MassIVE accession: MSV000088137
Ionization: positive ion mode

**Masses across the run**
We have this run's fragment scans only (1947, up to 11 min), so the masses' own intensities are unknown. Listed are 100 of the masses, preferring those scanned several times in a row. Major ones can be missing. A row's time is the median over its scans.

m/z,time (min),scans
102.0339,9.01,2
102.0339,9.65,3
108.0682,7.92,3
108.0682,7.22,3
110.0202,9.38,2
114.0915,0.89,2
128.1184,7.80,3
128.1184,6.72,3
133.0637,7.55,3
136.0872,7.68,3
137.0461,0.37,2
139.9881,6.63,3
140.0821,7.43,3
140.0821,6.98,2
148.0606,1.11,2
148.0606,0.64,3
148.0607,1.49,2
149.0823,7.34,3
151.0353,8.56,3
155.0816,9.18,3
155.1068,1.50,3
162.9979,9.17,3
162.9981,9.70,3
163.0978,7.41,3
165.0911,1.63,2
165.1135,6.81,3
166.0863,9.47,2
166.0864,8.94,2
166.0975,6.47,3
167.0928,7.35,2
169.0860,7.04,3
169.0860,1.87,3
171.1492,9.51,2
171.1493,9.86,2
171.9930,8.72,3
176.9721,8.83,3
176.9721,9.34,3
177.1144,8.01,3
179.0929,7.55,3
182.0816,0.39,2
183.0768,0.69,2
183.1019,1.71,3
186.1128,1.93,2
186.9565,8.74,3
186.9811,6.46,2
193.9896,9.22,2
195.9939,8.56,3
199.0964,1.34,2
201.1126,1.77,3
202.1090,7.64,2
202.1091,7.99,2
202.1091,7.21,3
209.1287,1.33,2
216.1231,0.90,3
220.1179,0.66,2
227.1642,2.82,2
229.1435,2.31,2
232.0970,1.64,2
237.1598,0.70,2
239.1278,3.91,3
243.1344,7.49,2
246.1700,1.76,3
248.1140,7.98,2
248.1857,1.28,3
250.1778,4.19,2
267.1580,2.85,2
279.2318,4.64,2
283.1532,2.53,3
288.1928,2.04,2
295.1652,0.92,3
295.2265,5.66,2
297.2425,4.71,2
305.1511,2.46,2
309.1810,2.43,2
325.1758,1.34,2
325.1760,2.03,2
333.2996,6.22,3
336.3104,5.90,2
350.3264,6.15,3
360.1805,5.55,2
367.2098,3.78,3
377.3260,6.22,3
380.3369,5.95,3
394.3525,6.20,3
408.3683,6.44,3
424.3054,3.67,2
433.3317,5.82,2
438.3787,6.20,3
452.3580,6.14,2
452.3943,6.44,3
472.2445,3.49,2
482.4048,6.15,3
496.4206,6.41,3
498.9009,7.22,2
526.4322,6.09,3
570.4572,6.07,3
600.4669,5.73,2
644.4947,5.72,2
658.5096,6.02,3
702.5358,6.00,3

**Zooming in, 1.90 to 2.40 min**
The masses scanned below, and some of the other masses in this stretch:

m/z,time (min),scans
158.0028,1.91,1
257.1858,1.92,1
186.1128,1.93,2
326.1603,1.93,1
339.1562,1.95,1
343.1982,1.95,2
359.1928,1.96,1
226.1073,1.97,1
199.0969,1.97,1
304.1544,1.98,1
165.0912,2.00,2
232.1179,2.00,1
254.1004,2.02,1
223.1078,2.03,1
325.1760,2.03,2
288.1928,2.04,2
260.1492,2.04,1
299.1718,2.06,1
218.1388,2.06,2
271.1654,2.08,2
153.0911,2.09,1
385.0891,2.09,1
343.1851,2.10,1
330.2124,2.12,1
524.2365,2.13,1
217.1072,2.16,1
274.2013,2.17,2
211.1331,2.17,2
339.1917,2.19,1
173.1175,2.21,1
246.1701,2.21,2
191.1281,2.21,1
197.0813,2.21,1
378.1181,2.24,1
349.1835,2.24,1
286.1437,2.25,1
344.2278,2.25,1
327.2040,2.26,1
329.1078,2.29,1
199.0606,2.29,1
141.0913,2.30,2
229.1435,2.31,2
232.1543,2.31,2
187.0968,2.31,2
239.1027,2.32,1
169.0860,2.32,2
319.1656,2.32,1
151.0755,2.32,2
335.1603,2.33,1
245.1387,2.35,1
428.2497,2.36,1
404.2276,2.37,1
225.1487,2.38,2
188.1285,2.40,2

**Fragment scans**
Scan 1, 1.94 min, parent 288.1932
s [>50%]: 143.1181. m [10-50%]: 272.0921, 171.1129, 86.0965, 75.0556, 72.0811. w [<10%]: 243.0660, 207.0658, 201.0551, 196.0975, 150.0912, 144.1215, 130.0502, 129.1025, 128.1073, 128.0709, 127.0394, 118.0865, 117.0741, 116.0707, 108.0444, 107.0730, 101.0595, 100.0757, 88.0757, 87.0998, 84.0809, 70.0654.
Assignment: Ion C13H26N3O4+, likely [M+H]+ of C13H25N3O4; structure open.
Peaks: 70.0654 = C4H8N+; 72.0811 = C4H10N+; 75.0556 = C2H7N2O+; 84.0809 = C5H10N+; 86.0965 = C5H12N+; 88.0757 = C4H10NO+; 116.0707 = C5H10NO2+; 118.0865 = C5H12NO2+; 128.0709 = C6H10NO2+; 128.1073 = C7H14NO+; 129.1025 = C6H13N2O+; 143.1181 = C7H15N2O+; 171.1129 = C8H15N2O2+

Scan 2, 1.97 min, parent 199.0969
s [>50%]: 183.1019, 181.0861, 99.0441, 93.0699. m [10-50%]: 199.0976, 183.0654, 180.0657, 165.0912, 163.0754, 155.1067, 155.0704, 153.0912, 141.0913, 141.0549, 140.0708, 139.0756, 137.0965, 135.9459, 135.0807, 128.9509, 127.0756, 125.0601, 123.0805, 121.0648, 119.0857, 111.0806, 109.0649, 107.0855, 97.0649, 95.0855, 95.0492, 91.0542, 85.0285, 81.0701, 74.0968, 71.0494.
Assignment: Ion C10H15O4+, likely [M+H]+ of C10H14O4; structure open.
Peaks: 71.0494 = C4H7O+; 81.0701 = C6H9+; 85.0285 = C4H5O2+; 91.0542 = C7H7+; 93.0699 = C7H9+; 95.0492 = C6H7O+; 95.0855 = C7H11+; 97.0649 = C6H9O+; 99.0441 = C5H7O2+; 107.0855 = C8H11+; 109.0649 = C7H9O+; 111.0806 = C7H11O+; 119.0857 = C9H11+; 121.0648 = C8H9O+; 123.0805 = C8H11O+; 125.0601 = C7H9O2+; 127.0756 = C7H11O2+; 135.0807 = C9H11O+; 137.0965 = C9H13O+; 139.0756 = C8H11O2+; 141.0549 = C7H9O3+; 141.0913 = C8H13O2+; 153.0912 = C9H13O2+; 155.0704 = C8H11O3+; 155.1067 = C9H15O2+; 163.0754 = C10H11O2+; 181.0861 = C10H13O3+; 183.0654 = C9H11O4+; 199.0976 = C10H15O4+ (precursor)

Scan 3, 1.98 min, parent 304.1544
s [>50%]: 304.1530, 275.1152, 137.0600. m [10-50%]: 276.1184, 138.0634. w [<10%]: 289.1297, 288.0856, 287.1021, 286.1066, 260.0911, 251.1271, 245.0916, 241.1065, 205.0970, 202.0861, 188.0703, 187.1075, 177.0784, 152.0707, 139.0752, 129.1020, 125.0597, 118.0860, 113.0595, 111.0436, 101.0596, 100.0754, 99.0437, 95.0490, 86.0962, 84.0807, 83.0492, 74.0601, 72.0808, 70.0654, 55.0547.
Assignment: Best ion formula, uncertain: C17H22NO4+. The call may need more than this one scan.
Peaks: 70.0654 = C4H8N+; 74.0601 = C3H8NO+; 84.0807 = C5H10N+; 86.0962 = C5H12N+; 95.0490 = C6H7O+; 99.0437 = C5H7O2+; 100.0754 = C5H10NO+; 101.0596 = C5H9O2+; 113.0595 = C6H9O2+; 125.0597 = C7H9O2+; 137.0600 = C8H9O2+; 152.0707 = C8H10NO2+; 188.0703 = C11H10NO2+; 202.0861 = C12H12NO2+; 251.1271 = C14H19O4+; 260.0911 = C14H14NO4+; 275.1152 = C15H17NO4+•; 304.1530 = C17H22NO4+ (precursor)
Structure candidates for C17H21NO4 [M+H]+, most likely first: Cocaine, COC(=O)C1C(OC(=O)c2ccccc2)CC2CCC1N2C: 0.43; other: 0.57

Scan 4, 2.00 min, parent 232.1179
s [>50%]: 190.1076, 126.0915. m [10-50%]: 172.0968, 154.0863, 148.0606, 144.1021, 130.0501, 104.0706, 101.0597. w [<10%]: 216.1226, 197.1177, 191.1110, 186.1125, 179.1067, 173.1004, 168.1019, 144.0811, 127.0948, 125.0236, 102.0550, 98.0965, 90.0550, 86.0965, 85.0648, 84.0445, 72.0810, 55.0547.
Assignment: Composition C10H18NO5+; not identified further. Likely class: Carboxylic acids and derivatives.
Peaks: 55.0547 = C4H7+; 72.0810 = C4H10N+; 84.0445 = C4H6NO+; 90.0550 = C3H8NO2+; 98.0965 = C6H12N+; 101.0597 = C5H9O2+; 104.0706 = C4H10NO2+; 125.0236 = C6H5O3+; 126.0915 = C7H12NO+; 130.0501 = C5H8NO3+; 144.1021 = C7H14NO2+; 148.0606 = C5H10NO4+; 154.0863 = C8H12NO2+; 168.1019 = C9H14NO2+; 172.0968 = C8H14NO3+; 186.1125 = C9H16NO3+; 190.1076 = C8H16NO4+

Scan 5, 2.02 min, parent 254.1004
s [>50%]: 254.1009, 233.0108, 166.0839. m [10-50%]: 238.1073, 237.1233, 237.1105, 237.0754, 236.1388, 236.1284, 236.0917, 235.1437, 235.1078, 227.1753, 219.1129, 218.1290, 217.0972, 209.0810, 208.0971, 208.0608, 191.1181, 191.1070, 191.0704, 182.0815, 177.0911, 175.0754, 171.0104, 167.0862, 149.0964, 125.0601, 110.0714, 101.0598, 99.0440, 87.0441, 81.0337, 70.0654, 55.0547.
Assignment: Composition C10H17NNaO5+; not identified further. Another ion of the same compound would help confirm this.

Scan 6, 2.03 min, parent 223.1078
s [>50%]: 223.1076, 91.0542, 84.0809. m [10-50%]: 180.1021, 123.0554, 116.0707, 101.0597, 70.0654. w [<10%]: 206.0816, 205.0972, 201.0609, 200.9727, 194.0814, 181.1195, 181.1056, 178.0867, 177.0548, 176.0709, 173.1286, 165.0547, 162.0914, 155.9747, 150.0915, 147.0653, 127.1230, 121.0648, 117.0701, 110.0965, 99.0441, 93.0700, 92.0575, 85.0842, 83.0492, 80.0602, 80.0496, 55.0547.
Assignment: Composition C11H15N2O3+; not identified further.
Peaks: 55.0547 = C4H7+; 70.0654 = C4H8N+; 80.0496 = C5H6N+; 83.0492 = C5H7O+; 84.0809 = C5H10N+; 91.0542 = C7H7+; 93.0700 = C7H9+; 99.0441 = C5H7O2+; 101.0597 = C5H9O2+; 110.0965 = C7H12N+; 116.0707 = C5H10NO2+; 117.0701 = C9H9+; 123.0554 = C6H7N2O+; 150.0915 = C9H12NO+; 162.0914 = C10H12NO+; 165.0547 = C9H9O3+; 176.0709 = C10H10NO2+; 177.0548 = C10H9O3+; 178.0867 = C10H12NO2+; 180.1021 = C10H14NO2+; 194.0814 = C10H12NO3+; 205.0972 = C11H13N2O2+; 206.0816 = C11H12NO3+; 223.1076 = C11H15N2O3+ (precursor)

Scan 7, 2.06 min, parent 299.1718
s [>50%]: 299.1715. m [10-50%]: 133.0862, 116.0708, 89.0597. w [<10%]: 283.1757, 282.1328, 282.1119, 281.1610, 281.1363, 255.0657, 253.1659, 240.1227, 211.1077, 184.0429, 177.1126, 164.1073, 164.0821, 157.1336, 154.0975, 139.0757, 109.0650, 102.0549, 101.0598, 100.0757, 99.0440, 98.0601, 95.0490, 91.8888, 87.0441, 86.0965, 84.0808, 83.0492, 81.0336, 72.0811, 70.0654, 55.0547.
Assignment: C13H23N4O4+ fits the precursor's mass; [M+H]+ of C13H22N4O4. Structure not assigned.
Peaks: 55.0547 = C4H7+; 70.0654 = C4H8N+; 72.0811 = C4H10N+; 81.0336 = C5H5O+; 83.0492 = C5H7O+; 84.0808 = C5H10N+; 86.0965 = C5H12N+; 87.0441 = C4H7O2+; 89.0597 = C4H9O2+; 95.0490 = C6H7O+; 98.0601 = C5H8NO+; 99.0440 = C5H7O2+; 100.0757 = C5H10NO+; 101.0598 = C5H9O2+; 102.0549 = C4H8NO2+; 109.0650 = C7H9O+; 116.0708 = C5H10NO2+; 133.0862 = C6H13O3+; 139.0757 = C8H11O2+; 154.0975 = C7H12N3O+; 157.1336 = C8H17N2O+; 164.0821 = C8H10N3O+; 164.1073 = C10H14NO+; 211.1077 = C10H15N2O3+; 240.1227 = C12H18NO4+; 253.1659 = C12H21N4O2+; 281.1610 = C13H21N4O3+; 299.1715 = C13H23N4O4+ (precursor)

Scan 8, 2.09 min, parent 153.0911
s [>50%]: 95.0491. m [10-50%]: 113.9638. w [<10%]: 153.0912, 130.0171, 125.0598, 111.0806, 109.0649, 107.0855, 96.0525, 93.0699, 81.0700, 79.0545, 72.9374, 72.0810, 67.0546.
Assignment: Ion C9H13O2+, likely [M+H]+ of C9H12O2; structure open.
Peaks: 93.0699 = C7H9+; 95.0491 = C6H7O+; 111.0806 = C7H11O+; 153.0912 = C9H13O2+ (precursor)

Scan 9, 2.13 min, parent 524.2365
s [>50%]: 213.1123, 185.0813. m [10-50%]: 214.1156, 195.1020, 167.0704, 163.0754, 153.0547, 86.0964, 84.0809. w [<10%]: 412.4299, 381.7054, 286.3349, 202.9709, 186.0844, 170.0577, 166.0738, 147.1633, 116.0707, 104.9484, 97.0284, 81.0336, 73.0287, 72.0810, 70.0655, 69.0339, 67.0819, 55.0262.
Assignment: Best ion formula, uncertain: C22H38NO13+. This scan alone may not settle the call.
Peaks: 69.0339 = C4H5O+; 73.0287 = C3H5O2+; 81.0336 = C5H5O+; 97.0284 = C5H5O2+; 153.0547 = C8H9O3+; 163.0754 = C10H11O2+; 167.0704 = C9H11O3+; 185.0813 = C9H13O4+; 195.1020 = C11H15O3+; 213.1123 = C11H17O4+

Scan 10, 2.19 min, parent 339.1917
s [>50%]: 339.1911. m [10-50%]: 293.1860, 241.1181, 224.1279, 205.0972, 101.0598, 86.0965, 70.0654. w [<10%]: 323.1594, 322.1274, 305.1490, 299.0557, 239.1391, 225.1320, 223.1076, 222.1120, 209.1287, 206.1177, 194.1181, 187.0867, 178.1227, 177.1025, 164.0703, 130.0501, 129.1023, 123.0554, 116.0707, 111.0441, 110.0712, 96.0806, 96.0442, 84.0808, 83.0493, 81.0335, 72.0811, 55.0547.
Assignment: Best ion formula, uncertain: C17H27N2O5+.
Peaks: 55.0547 = C4H7+; 70.0654 = C4H8N+; 72.0811 = C4H10N+; 81.0335 = C5H5O+; 83.0493 = C5H7O+; 84.0808 = C5H10N+; 86.0965 = C5H12N+; 96.0442 = C5H6NO+; 96.0806 = C6H10N+; 101.0598 = C5H9O2+; 111.0441 = C6H7O2+; 116.0707 = C5H10NO2+; 123.0554 = C6H7N2O+; 129.1023 = C6H13N2O+; 130.0501 = C5H8NO3+; 164.0703 = C9H10NO2+; 177.1025 = C10H13N2O+; 178.1227 = C11H16NO+; 194.1181 = C11H16NO2+; 205.0972 = C11H13N2O2+; 206.1177 = C12H16NO2+; 209.1287 = C11H17N2O2+; 222.1120 = C12H16NO3+; 223.1076 = C11H15N2O3+; 224.1279 = C12H18NO3+; 239.1391 = C12H19N2O3+; 241.1181 = C11H17N2O4+; 293.1860 = C16H25N2O3+; 305.1490 = C16H21N2O4+; 323.1594 = C16H23N2O5+; 339.1911 = C17H27N2O5+ (precursor)

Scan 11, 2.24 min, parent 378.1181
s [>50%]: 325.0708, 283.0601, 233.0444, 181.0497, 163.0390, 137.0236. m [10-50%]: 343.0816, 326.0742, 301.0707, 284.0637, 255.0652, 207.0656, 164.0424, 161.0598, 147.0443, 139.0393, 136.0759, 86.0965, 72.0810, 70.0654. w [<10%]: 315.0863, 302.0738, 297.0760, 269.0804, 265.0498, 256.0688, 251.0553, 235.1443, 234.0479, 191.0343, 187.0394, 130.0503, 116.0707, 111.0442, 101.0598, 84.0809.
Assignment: Composition C18H20NO8+; not identified further.
Peaks: 101.0598 = C5H9O2+; 111.0442 = C6H7O2+; 137.0236 = C7H5O3+; 139.0393 = C7H7O3+; 147.0443 = C9H7O2+; 161.0598 = C10H9O2+; 163.0390 = C9H7O3+; 181.0497 = C9H9O4+; 187.0394 = C11H7O3+; 191.0343 = C10H7O4+; 207.0656 = C11H11O4+; 233.0444 = C12H9O5+; 251.0553 = C12H11O6+; 255.0652 = C15H11O4+; 265.0498 = C16H9O4+; 269.0804 = C16H13O4+; 283.0601 = C16H11O5+; 297.0760 = C17H13O5+; 301.0707 = C16H13O6+; 315.0863 = C17H15O6+; 325.0708 = C18H13O6+; 343.0816 = C18H15O7+

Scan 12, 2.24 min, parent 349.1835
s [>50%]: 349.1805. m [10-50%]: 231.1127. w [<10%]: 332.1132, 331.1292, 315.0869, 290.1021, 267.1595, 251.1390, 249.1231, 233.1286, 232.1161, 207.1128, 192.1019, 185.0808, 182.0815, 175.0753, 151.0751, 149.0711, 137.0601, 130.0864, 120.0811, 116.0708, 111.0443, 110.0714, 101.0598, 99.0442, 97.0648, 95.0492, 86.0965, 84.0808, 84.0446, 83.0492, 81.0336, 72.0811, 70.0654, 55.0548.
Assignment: Low-mass fragments fit 137.0601 C8H9O2+, 130.0864 C6H12NO2+, 120.0811 C8H10N+, 116.0708 C5H10NO2+, 111.0443 C6H7O2+, 110.0714 C5H8N3+, 101.0598 C5H9O2+, 99.0442 C5H7O2+, 97.0648 C6H9O+, 95.0492 C6H7O+, 86.0965 C5H12N+, 84.0808 C5H10N+, 84.0446 C4H6NO+, 83.0492 C5H7O+, 81.0336 C5H5O+, 72.0811 C4H10N+, 70.0654 C4H8N+, 55.0548 C4H7+. Commonly read as 110.0714 (histidine immonium), 86.0965 (leucine or isoleucine immonium), 84.0808 (lysine or pipecolate immonium), though other structures fit.

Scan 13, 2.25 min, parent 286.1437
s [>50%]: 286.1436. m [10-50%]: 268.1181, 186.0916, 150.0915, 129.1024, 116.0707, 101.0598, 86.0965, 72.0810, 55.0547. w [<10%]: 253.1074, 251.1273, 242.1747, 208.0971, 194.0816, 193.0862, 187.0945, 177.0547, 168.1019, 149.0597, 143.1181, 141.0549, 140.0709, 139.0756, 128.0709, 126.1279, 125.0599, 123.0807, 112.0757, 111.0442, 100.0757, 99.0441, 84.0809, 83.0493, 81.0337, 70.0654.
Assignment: Composition C17H20NO3+; not identified further.
Peaks: 55.0547 = C4H7+; 70.0654 = C4H8N+; 72.0810 = C4H10N+; 81.0337 = C5H5O+; 83.0493 = C5H7O+; 84.0809 = C5H10N+; 86.0965 = C5H12N+; 99.0441 = C5H7O2+; 100.0757 = C5H10NO+; 101.0598 = C5H9O2+; 111.0442 = C6H7O2+; 112.0757 = C6H10NO+; 116.0707 = C5H10NO2+; 123.0807 = C8H11O+; 125.0599 = C7H9O2+; 128.0709 = C6H10NO2+; 139.0756 = C8H11O2+; 140.0709 = C7H10NO2+; 141.0549 = C7H9O3+; 149.0597 = C9H9O2+; 150.0915 = C9H12NO+; 168.1019 = C9H14NO2+; 177.0547 = C10H9O3+; 186.0916 = C12H12NO+; 193.0862 = C11H13O3+; 194.0816 = C10H12NO3+; 208.0971 = C11H14NO3+; 286.1436 = C17H20NO3+ (precursor)

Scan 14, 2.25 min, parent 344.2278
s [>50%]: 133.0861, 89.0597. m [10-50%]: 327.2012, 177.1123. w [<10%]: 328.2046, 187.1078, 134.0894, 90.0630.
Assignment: Best structure, with high confidence: heptaethylene glycol, OCCOCCOCCOCCOCCOCCOCCO (C14H30O8, [M+NH4]+). Likely class: Organooxygen compounds.
Peaks: 89.0597 = C4H9O2+; 133.0861 = C6H13O3+; 177.1123 = C8H17O4+; 327.2012 = C14H31O8+
Structure candidates for C14H30O8 [M+NH4]+, most likely first: heptaethylene glycol, OCCOCCOCCOCCOCCOCCOCCO: 0.96; other: 0.04

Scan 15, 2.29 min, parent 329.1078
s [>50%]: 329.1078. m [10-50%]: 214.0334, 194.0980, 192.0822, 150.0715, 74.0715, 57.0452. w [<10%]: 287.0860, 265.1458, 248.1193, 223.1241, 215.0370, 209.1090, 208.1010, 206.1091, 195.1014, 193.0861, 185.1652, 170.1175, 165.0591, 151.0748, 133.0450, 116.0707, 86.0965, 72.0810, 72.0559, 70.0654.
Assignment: Ion C13H18FN4O3S+, likely [M+H]+ of C13H17FN4O3S; structure open.
Peaks: 57.0452 = C2H5N2+; 70.0654 = C4H8N+; 72.0810 = C4H10N+; 86.0965 = C5H12N+; 116.0707 = C5H10NO2+; 133.0450 = C9H6F+; 150.0715 = C9H9FN+; 170.1175 = C9H16NO2+; 192.0822 = C11H11FNO+; 194.0980 = C11H13FNO+; 206.1091 = C11H13FN3+; 209.1090 = C11H14FN2O+; 214.0334 = C9H9FNO2S+; 223.1241 = C12H16FN2O+; 248.1193 = C13H15FN3O+; 265.1458 = C13H18FN4O+; 287.0860 = C12H16FN2O3S+; 329.1078 = C13H18FN4O3S+ (precursor)
Structure candidates for C13H17FN4O3S [M+H]+, most likely first: CC(=O)Nc1ccc(F)c(C2(C)CS(=O)(=O)N(C)C(N)=N2)c1 (in silico): 0.19; other: 0.81

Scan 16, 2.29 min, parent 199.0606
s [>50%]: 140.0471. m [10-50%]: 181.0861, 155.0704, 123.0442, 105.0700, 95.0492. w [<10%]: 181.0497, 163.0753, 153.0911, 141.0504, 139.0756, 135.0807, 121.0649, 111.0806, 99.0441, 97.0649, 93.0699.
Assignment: Level 3: C9H10O5 | [M+H]+ | Syringic acid or isomer | COc1cc(C(=O)O)cc(OC)c1O. Belongs to Benzenoids > Benzene and substituted derivatives.
Peaks: 95.0492 = C6H7O+; 97.0649 = C6H9O+; 121.0649 = C8H9O+; 123.0442 = C7H7O2+; 140.0471 = C7H8O3+•; 155.0704 = C8H11O3+; 181.0497 = C9H9O4+

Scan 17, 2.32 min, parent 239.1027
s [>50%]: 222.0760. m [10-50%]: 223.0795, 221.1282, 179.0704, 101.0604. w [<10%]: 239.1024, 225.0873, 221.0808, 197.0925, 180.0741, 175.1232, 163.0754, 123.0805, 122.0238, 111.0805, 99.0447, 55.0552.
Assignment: Composition C11H15N2O4+; not identified further.
Peaks: 99.0447 = C5H7O2+; 101.0604 = C5H9O2+; 122.0238 = C6H4NO2+; 179.0704 = C10H11O3+; 197.0925 = C9H13N2O3+; 222.0760 = C11H12NO4+; 239.1024 = C11H15N2O4+ (precursor)

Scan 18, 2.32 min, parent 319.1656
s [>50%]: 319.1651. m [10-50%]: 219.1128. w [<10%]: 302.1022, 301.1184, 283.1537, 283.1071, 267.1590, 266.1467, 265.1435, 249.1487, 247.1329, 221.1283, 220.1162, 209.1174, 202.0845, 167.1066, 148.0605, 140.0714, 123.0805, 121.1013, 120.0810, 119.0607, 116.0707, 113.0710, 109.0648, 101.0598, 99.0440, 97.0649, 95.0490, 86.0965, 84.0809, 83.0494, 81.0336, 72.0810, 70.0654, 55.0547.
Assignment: Ion C17H23N2O4+, likely [M+H]+ of C17H22N2O4; structure open. This scan alone may not settle the call.
Peaks: 55.0547 = C4H7+; 70.0654 = C4H8N+; 72.0810 = C4H10N+; 81.0336 = C5H5O+; 83.0494 = C5H7O+; 84.0809 = C5H10N+; 86.0965 = C5H12N+; 95.0490 = C6H7O+; 97.0649 = C6H9O+; 99.0440 = C5H7O2+; 101.0598 = C5H9O2+; 109.0648 = C7H9O+; 113.0710 = C5H9N2O+; 116.0707 = C5H10NO2+; 119.0607 = C7H7N2+; 120.0810 = C8H10N+; 121.1013 = C9H13+; 123.0805 = C8H11O+; 140.0714 = C7H10NO2+; 148.0605 = C5H10NO4+; 167.1066 = C10H15O2+; 209.1174 = C12H17O3+; 219.1128 = C12H15N2O2+; 221.1283 = C12H17N2O2+; 247.1329 = C15H19O3+; 249.1487 = C15H21O3+; 265.1435 = C15H21O4+; 319.1651 = C17H23N2O4+ (precursor)

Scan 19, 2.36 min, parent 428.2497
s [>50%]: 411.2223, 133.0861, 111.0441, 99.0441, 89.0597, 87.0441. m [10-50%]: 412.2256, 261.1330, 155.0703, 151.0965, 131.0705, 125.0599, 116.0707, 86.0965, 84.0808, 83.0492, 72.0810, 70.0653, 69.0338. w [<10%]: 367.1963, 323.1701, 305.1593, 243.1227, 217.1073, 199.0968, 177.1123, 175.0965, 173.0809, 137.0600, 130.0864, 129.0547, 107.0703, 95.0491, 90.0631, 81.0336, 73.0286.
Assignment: Ion C18H38NO10+, likely [M+NH4]+ of C18H34O10; structure open.
Peaks: 69.0338 = C4H5O+; 73.0286 = C3H5O2+; 81.0336 = C5H5O+; 83.0492 = C5H7O+; 87.0441 = C4H7O2+; 89.0597 = C4H9O2+; 95.0491 = C6H7O+; 99.0441 = C5H7O2+; 107.0703 = C4H11O3+; 111.0441 = C6H7O2+; 125.0599 = C7H9O2+; 129.0547 = C6H9O3+; 131.0705 = C6H11O3+; 133.0861 = C6H13O3+; 137.0600 = C8H9O2+; 151.0965 = C6H15O4+; 155.0703 = C8H11O3+; 173.0809 = C8H13O4+; 175.0965 = C8H15O4+; 177.1123 = C8H17O4+; 199.0968 = C10H15O4+; 217.1073 = C10H17O5+; 323.1701 = C14H27O8+; 367.1963 = C16H31O9+; 411.2223 = C18H35O10+

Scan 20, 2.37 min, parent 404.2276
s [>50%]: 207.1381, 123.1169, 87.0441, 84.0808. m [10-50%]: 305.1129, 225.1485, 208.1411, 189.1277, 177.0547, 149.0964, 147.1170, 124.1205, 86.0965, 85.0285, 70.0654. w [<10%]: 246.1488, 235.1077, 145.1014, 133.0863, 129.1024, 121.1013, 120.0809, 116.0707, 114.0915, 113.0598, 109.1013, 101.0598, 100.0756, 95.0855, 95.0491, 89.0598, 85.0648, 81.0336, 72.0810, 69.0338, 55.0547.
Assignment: Composition C19H34NO8+; not identified further. Likely class: Prenol lipids.
Peaks: 55.0547 = C4H7+; 69.0338 = C4H5O+; 81.0336 = C5H5O+; 85.0285 = C4H5O2+; 85.0648 = C5H9O+; 87.0441 = C4H7O2+; 89.0598 = C4H9O2+; 95.0491 = C6H7O+; 95.0855 = C7H11+; 101.0598 = C5H9O2+; 109.1013 = C8H13+; 113.0598 = C6H9O2+; 121.1013 = C9H13+; 123.1169 = C9H15+; 133.0863 = C6H13O3+; 145.1014 = C11H13+; 147.1170 = C11H15+; 149.0964 = C10H13O+; 177.0547 = C10H9O3+; 189.1277 = C13H17O+; 207.1381 = C13H19O2+; 225.1485 = C13H21O3+

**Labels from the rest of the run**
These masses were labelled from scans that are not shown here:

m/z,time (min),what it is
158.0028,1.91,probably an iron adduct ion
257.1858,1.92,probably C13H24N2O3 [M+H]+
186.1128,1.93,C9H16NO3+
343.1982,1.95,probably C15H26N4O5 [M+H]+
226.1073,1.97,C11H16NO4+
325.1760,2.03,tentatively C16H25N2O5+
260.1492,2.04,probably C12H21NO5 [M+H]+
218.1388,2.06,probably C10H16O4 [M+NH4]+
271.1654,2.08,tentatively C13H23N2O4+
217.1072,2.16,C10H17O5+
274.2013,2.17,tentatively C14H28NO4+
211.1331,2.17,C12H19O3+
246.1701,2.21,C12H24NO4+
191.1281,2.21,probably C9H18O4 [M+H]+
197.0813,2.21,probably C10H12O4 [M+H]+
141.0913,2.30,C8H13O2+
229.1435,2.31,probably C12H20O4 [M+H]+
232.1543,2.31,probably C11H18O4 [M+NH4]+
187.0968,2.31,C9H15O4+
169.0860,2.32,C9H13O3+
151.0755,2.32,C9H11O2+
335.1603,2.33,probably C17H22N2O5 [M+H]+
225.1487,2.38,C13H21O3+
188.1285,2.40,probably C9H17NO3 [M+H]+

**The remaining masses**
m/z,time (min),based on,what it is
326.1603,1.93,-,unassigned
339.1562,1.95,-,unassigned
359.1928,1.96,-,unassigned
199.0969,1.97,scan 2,probably C10H14O4 [M+H]+
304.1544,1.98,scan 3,tentatively C17H22NO4+
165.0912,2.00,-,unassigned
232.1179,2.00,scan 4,C10H18NO5+
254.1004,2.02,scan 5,probably C10H17NNaO5+
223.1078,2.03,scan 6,C11H15N2O3+
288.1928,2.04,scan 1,probably C13H25N3O4 [M+H]+
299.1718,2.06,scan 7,probably C13H22N4O4 [M+H]+
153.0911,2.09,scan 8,probably C9H12O2 [M+H]+
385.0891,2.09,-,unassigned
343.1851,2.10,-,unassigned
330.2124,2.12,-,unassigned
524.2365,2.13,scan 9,tentatively C22H38NO13+
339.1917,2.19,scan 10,tentatively C17H27N2O5+
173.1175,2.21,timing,probably [M+H-H2O]+ of the molecule that gives 191.1281 (C9H18O4)
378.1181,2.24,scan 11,C18H20NO8+
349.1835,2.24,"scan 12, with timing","probably [M+Na]+ of the molecule that gives 344.2278 (heptaethylene glycol), usually a lab contaminant"
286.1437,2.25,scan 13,C17H20NO3+
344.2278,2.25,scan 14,"heptaethylene glycol, C14H30O8 [M+NH4]+, usually a lab contaminant"
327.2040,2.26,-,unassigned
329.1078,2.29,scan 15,probably C13H17FN4O3S [M+H]+
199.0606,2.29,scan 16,"tentatively Syringic acid or an isomer, C9H10O5 [M+H]+"
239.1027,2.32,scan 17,C11H15N2O4+
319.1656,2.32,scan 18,probably C17H22N2O4 [M+H]+
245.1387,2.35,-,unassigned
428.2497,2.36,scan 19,"probably C18H34O10 [M+NH4]+, in a PEG-type series, so probably a contaminant"
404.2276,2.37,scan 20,C19H34NO8+

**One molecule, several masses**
- At 2.21 min, 2 masses probably come from one molecule, C9H18O4: 191.1281 [M+H]+ and 173.1175 [M+H-H2O]+.
- At 2.25 min, 2 masses probably come from one molecule, heptaethylene glycol (C14H30O8), usually a lab contaminant: 344.2278 [M+NH4]+ and 349.1835 [M+Na]+.